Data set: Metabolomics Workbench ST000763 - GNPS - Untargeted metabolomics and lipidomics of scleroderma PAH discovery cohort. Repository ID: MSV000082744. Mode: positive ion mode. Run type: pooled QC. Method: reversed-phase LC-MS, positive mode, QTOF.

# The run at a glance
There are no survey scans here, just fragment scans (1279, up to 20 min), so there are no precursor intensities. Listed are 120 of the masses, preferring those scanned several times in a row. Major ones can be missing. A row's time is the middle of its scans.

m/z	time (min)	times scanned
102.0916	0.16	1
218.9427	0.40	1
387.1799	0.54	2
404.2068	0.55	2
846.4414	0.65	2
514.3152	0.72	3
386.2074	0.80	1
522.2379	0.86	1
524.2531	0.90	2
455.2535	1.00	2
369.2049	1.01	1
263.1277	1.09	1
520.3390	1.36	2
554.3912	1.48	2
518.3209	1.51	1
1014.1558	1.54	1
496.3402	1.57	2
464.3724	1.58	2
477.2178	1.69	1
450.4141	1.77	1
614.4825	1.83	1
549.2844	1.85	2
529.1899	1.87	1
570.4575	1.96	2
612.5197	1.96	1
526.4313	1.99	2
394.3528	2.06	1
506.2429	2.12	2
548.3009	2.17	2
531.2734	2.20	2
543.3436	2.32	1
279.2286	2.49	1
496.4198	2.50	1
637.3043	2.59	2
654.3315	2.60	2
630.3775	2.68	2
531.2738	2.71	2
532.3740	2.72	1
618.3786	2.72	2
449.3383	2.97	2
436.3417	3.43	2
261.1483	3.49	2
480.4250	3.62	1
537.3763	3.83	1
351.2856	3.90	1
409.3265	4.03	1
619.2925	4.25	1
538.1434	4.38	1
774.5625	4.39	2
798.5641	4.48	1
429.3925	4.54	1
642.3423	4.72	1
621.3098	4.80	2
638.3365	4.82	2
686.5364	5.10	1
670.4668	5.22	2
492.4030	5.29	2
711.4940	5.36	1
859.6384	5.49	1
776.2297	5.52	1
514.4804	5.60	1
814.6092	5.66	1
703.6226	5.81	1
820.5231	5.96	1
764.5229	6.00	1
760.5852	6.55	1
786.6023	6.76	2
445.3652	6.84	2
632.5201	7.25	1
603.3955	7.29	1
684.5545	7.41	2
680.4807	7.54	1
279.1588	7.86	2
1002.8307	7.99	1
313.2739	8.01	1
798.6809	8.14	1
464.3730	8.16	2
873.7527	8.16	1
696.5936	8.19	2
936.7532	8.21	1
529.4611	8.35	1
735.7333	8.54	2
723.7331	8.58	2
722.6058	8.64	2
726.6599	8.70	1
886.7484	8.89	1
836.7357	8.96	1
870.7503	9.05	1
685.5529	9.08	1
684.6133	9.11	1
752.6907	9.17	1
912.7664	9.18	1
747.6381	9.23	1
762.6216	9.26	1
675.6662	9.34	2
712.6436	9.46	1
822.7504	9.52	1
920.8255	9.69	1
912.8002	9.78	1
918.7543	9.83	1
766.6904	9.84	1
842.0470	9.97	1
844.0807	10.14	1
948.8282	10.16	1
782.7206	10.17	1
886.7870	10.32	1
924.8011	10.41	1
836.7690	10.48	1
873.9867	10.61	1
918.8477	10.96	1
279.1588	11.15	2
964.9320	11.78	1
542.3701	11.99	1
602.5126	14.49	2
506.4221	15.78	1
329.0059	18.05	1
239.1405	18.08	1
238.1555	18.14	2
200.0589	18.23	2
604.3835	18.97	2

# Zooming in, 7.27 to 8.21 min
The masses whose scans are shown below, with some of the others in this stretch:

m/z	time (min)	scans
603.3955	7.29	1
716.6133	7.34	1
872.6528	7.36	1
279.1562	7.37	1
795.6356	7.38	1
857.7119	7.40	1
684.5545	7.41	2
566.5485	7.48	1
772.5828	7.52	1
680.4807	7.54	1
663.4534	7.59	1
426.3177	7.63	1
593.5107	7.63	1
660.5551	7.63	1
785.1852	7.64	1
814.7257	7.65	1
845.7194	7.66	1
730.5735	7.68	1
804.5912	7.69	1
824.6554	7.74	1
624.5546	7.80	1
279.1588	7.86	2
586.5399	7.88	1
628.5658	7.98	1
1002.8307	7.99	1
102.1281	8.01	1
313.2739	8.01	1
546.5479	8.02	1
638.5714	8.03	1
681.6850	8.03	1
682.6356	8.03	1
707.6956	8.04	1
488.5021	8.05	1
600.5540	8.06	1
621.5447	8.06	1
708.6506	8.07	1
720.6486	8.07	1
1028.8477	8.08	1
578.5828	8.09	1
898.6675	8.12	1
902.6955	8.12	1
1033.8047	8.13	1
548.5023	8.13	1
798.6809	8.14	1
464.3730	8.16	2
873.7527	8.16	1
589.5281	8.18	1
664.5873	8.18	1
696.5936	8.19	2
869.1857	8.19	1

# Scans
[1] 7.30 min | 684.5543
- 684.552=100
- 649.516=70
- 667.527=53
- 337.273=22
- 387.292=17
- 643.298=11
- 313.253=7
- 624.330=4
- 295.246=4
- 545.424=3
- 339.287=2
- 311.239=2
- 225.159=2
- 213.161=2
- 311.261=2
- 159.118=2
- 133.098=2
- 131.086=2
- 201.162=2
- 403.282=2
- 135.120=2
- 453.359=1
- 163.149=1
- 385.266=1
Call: Level 4: C41H75NO5 | [M+Na]+.
Peak formulas, by exact mass: m/z 387.292 C25H39O3+; m/z 667.527 C41H72NaO5+ (NH3 lost); m/z 684.552 C41H75NNaO5+ (precursor)

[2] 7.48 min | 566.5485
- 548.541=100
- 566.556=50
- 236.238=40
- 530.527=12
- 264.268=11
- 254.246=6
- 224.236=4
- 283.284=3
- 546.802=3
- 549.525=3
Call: Tentatively the lipid Cer 36:1;O2 (C36H71NO3, [M+H]+). Confidence 0.62.
Peak formulas, by exact mass: m/z 236.238 C16H30N+; m/z 264.268 C18H34N+; m/z 548.541 C36H70NO2+ (H2O lost); m/z 566.556 C36H72NO3+ (precursor)

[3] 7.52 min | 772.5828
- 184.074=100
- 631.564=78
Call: Best ion formula, uncertain: C43H83NO8P+. Confidence 0.81. Likely class: Glycerophospholipids. A better scan would help confirm this.
Peak formulas, by exact mass: m/z 184.074 C5H15NO4P+

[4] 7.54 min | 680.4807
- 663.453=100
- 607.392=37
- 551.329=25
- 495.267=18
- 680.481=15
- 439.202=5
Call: Likely Tris(2,4-di-tert-butylphenyl)phosphate, CC(C)(C)c1ccc(OP(=O)(Oc2ccc(C(C)(C)C)cc2C(C)(C)C)Oc2ccc(C(C)(C)C)cc2C(C)(C)C)c(C(C)(C)C)c1 (C42H63O4P, [M+NH4]+). Confidence 0.73. Likely class: Organic phosphoric acids and derivatives.
Peak formulas, by exact mass: m/z 439.202 C26H32O4P+; m/z 495.267 C30H40O4P+ (C12H27N lost); m/z 551.329 C34H48O4P+ (C8H19N lost); m/z 607.392 C38H56O4P+ (C4H11N lost); m/z 663.453 C42H64O4P+ (NH3 lost); m/z 680.481 C42H67NO4P+ (precursor)
Possible structures for C42H63O4P [M+NH4]+ (probability): 73% Tris(2,4-di-tert-butylphenyl)phosphate, CC(C)(C)c1ccc(OP(=O)(Oc2ccc(C(C)(C)C)cc2C(C)(C)C)Oc2ccc(C(C)(C)C)cc2C(C)(C)C)c(C(C)(C)C)c1; 4% tris(3,5-ditert-butylphenyl) phosphate, CC(C)(C)c1cc(OP(=O)(Oc2cc(C(C)(C)C)cc(C(C)(C)C)c2)Oc2cc(C(C)(C)C)cc(C(C)(C)C)c2)cc(C(C)(C)C)c1; 23% something else

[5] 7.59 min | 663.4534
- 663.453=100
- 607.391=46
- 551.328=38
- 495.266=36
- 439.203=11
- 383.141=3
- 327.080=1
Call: Appears at about the same time as scan 4, and the two masses fit one molecule, C42H63O4P, as [M+NH4]+ there and [M+H]+ here. [M+H]+, C42H63O4P, CC(C)(C)c1ccc(OP(=O)(Oc2ccc(C(C)(C)C)cc2C(C)(C)C)Oc2ccc(C(C)(C)C)cc2C(C)(C)C)c(C(C)(C)C)c1, Tris(2,4-di-tert-butylphenyl)phosphate [level 2]. (Organic acids and derivatives > Organic phosphoric acids and derivatives).
Peak formulas, by exact mass: m/z 383.141 C22H24O4P+; m/z 439.203 C26H32O4P+; m/z 495.266 C30H40O4P+ (C12H24 lost); m/z 551.328 C34H48O4P+ (C8H16 lost); m/z 607.391 C38H56O4P+ (C4H8 lost); m/z 663.453 C42H64O4P+ (precursor)

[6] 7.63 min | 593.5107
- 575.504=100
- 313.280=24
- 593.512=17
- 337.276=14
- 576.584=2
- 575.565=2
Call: Best ion formula, uncertain: C37H69O5+. A better scan would help confirm this. Confidence 0.72.
Peak formulas, by exact mass: m/z 337.276 C21H37O3+; m/z 575.504 C37H67O4+ (H2O lost); m/z 593.512 C37H69O5+ (precursor)

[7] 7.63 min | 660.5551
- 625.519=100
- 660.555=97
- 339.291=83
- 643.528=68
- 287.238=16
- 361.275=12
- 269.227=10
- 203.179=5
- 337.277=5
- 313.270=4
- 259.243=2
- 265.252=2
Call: Ion formula C41H74NO5+; adduct and structure open. Confidence 1.00. Likely class: Glycerolipids.
Peak formulas, by exact mass: m/z 203.179 C15H23+; m/z 269.227 C20H29+; m/z 287.238 C20H31O+; m/z 337.277 C21H37O3+; m/z 339.291 C21H39O3+; m/z 361.275 C23H37O3+; m/z 625.519 C41H69O4+ (H2O + NH3 lost); m/z 643.528 C41H71O5+ (NH3 lost); m/z 660.555 C41H74NO5+ (precursor)

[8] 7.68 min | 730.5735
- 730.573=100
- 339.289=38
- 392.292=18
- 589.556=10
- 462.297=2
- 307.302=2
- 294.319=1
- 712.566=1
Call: Tentatively the lipid PE O-36:2 (C41H80NO7P, [M+H]+). Confidence 0.55.
Peak formulas, by exact mass: m/z 307.302 C21H39O+; m/z 339.289 C21H39O3+; m/z 392.292 C20H43NO4P+; m/z 462.297 C23H45NO6P+; m/z 589.556 C39H73O3+ (C2H8NO4P lost); m/z 730.573 C41H81NO7P+ (precursor)

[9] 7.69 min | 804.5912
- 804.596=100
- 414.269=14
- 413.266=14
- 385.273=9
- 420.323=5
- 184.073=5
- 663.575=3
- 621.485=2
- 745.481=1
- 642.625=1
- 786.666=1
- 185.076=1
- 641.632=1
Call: Ion formula C47H83NO7P+; adduct and structure open. Confidence 0.92. Likely class: Glycerophospholipids. A better scan would help confirm this.
Peak formulas, by exact mass: m/z 184.073 C5H15NO4P+; m/z 413.266 C19H42O7P+; m/z 420.323 C22H47NO4P+; m/z 621.485 C34H70O7P+ (C13H13N lost); m/z 663.575 C45H75O3+ (C2H8NO4P lost); m/z 804.596 C47H83NO7P+ (precursor)

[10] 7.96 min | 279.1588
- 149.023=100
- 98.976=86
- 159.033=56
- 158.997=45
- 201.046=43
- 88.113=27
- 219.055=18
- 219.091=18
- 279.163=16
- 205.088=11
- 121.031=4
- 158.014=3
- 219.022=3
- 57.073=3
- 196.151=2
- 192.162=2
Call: Reads as calcium adduct ion (CaC10H27N2O4+). Confidence 0.73.

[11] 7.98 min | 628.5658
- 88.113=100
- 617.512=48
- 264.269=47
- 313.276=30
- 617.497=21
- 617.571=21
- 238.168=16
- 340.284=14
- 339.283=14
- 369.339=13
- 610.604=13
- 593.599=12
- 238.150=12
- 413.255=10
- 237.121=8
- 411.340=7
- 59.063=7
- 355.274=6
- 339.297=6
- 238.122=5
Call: Best ion formula, uncertain: C41H74NO3+. A better scan would help confirm this. Confidence 0.70.
Peak formulas, by exact mass: m/z 88.113 C5H14N+; m/z 264.269 C18H34N+; m/z 313.276 C19H37O3+; m/z 340.284 C20H38NO3+

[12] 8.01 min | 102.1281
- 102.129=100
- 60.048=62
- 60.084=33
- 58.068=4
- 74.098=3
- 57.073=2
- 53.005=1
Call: Best ion formula, uncertain: C6H16N+.

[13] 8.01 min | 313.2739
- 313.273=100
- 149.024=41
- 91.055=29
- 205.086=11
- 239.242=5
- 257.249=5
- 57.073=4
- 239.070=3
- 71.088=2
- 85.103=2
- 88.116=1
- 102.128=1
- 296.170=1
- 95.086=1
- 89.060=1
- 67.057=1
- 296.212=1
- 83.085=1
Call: Ion formula C19H37O3+; adduct and structure open.

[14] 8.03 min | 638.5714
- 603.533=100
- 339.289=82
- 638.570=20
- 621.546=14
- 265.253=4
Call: diacylglycerol; DG 18:1_18:1; C39H72O5; [M+NH4]+.
Peak formulas, by exact mass: m/z 339.289 C21H39O3+; m/z 603.533 C39H71O4+ (H2O + NH3 lost); m/z 621.546 C39H73O5+ (NH3 lost); m/z 638.570 C39H76NO5+ (precursor)

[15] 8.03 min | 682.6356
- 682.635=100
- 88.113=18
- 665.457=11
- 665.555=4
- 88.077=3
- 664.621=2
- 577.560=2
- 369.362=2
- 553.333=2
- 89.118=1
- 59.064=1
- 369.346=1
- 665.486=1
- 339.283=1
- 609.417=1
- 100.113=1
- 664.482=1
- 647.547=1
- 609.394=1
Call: Best ion formula, uncertain: C42H84NO5+.

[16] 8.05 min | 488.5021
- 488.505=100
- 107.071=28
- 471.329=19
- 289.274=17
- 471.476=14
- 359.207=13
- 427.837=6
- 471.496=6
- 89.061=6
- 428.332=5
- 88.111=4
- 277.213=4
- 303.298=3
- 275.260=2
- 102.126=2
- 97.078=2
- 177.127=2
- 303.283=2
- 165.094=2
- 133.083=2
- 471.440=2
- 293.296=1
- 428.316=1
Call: Best ion formula, uncertain: C30H66NO3+. A better scan would help confirm this.

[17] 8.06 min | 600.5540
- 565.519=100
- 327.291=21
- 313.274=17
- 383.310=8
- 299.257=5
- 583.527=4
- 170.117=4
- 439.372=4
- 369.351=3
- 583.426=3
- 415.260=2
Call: Level 3: DG 16:0_17:0 | C36H70O5 | [M+NH4]+.
Peak formulas, by exact mass: m/z 299.257 C18H35O3+; m/z 313.274 C19H37O3+; m/z 327.291 C20H39O3+; m/z 565.519 C36H69O4+ (H2O + NH3 lost)

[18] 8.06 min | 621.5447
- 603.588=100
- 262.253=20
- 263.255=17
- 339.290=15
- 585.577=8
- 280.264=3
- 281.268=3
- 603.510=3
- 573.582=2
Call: Appears at about the same time as scan 14, and the two masses fit one molecule, C39H72O5, as [M+NH4]+ there and [M+H]+ here. The ion is then C39H73O5+.

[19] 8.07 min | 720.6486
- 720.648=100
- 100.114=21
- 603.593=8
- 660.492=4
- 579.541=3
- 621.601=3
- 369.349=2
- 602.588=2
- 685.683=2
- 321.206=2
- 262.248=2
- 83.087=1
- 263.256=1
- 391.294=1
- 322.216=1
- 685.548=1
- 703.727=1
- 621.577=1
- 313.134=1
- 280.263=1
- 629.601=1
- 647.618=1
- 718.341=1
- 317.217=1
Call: Best ion formula, uncertain: C45H86NO5+. A better scan would help confirm this.

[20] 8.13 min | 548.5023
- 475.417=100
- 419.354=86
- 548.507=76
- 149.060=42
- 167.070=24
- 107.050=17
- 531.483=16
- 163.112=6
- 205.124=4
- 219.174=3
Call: Likely Irganox 1076, CCCCCCCCCCCCCCCCCCOC(=O)CCc1cc(C(C)(C)C)c(O)c(C(C)(C)C)c1 or a close isomer (C35H62O3, [M+NH4]+). Confidence 0.87. Likely class: Fatty Acyls.
Peak formulas, by exact mass: m/z 107.050 C7H7O+; m/z 149.060 C9H9O2+; m/z 163.112 C11H15O+; m/z 167.070 C9H11O3+; m/z 419.354 C27H47O3+ (C8H19N lost); m/z 475.417 C31H55O3+ (C4H11N lost); m/z 548.507 C35H66NO3+ (precursor)
Possible structures for C35H62O3 [M+NH4]+ (probability): 39% Irganox 1076, CCCCCCCCCCCCCCCCCCOC(=O)CCc1cc(C(C)(C)C)c(O)c(C(C)(C)C)c1; 3% octadecyl 3-(2,3-ditert-butyl-4-hydroxyphenyl)propanoate, CCCCCCCCCCCCCCCCCCOC(=O)CCc1ccc(O)c(C(C)(C)C)c1C(C)(C)C; 58% something else

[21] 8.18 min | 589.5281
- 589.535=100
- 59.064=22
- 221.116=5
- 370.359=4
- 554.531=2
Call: Best ion formula, uncertain: C37H69N2O3+. This ion alone may not settle the call.

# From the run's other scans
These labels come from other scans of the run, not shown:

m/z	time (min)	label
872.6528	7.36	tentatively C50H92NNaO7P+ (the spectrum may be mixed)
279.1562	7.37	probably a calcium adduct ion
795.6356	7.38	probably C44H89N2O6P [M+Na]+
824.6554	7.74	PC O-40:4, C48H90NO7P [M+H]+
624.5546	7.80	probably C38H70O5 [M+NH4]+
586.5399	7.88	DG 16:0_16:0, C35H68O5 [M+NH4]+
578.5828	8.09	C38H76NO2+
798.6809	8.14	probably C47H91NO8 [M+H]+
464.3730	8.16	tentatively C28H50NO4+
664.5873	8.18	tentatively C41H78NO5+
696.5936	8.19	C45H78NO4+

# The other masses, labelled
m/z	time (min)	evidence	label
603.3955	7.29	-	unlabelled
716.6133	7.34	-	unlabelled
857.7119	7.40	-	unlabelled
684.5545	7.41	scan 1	probably C41H75NO5 [M+Na]+
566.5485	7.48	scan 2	tentatively Cer 36:1;O2, C36H71NO3 [M+H]+
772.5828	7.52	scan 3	tentatively C43H83NO8P+
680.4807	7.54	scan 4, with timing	probably [M+NH4]+ of the molecule that gives 663.4534 (putatively Tris(2,4-di-tert-butylphenyl)phosphate), usually a lab contaminant
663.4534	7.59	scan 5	putatively Tris(2,4-di-tert-butylphenyl)phosphate, C42H63O4P [M+H]+, usually a lab contaminant
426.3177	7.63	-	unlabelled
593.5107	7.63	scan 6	tentatively C37H69O5+
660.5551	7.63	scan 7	C41H74NO5+
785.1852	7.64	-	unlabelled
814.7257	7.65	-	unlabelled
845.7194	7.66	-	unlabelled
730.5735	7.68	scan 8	tentatively PE O-36:2, C41H80NO7P [M+H]+
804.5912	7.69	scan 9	probably C47H83NO7P+
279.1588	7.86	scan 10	probably a calcium adduct ion
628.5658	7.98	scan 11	tentatively C41H74NO3+
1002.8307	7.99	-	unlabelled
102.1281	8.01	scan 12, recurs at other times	tentatively C6H16N+ (perhaps background, or a peak's tail)
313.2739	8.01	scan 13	probably C19H37O3+
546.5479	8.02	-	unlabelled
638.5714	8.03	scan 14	DG 18:1_18:1, C39H72O5 [M+NH4]+
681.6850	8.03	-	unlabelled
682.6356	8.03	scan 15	tentatively C42H84NO5+
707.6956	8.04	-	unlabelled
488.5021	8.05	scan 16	tentatively C30H66NO3+
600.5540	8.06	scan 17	DG 16:0_17:0, C36H70O5 [M+NH4]+
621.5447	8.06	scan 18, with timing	probably [M+H]+ of the molecule that gives 638.5714 (DG 18:1_18:1)
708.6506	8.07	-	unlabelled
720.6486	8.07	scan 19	tentatively C45H86NO5+
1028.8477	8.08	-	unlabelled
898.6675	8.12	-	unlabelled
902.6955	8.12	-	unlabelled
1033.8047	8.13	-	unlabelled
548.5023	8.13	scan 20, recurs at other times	likely Irganox 1076 or an isomer, C35H62O3 [M+NH4]+, usually a lab contaminant (perhaps background, or a peak's tail)
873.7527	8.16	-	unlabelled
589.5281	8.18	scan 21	tentatively C37H69N2O3+
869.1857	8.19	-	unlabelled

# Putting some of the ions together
- At 7.59 min, 2 masses probably come from one molecule, putatively Tris(2,4-di-tert-butylphenyl)phosphate (C42H63O4P), usually a lab contaminant: 663.4534 [M+H]+ and 680.4807 [M+NH4]+.
- At 8.03 min, 2 masses probably come from one molecule, DG 18:1_18:1 (C39H72O5): 638.5714 [M+NH4]+ and 621.5447 [M+H]+.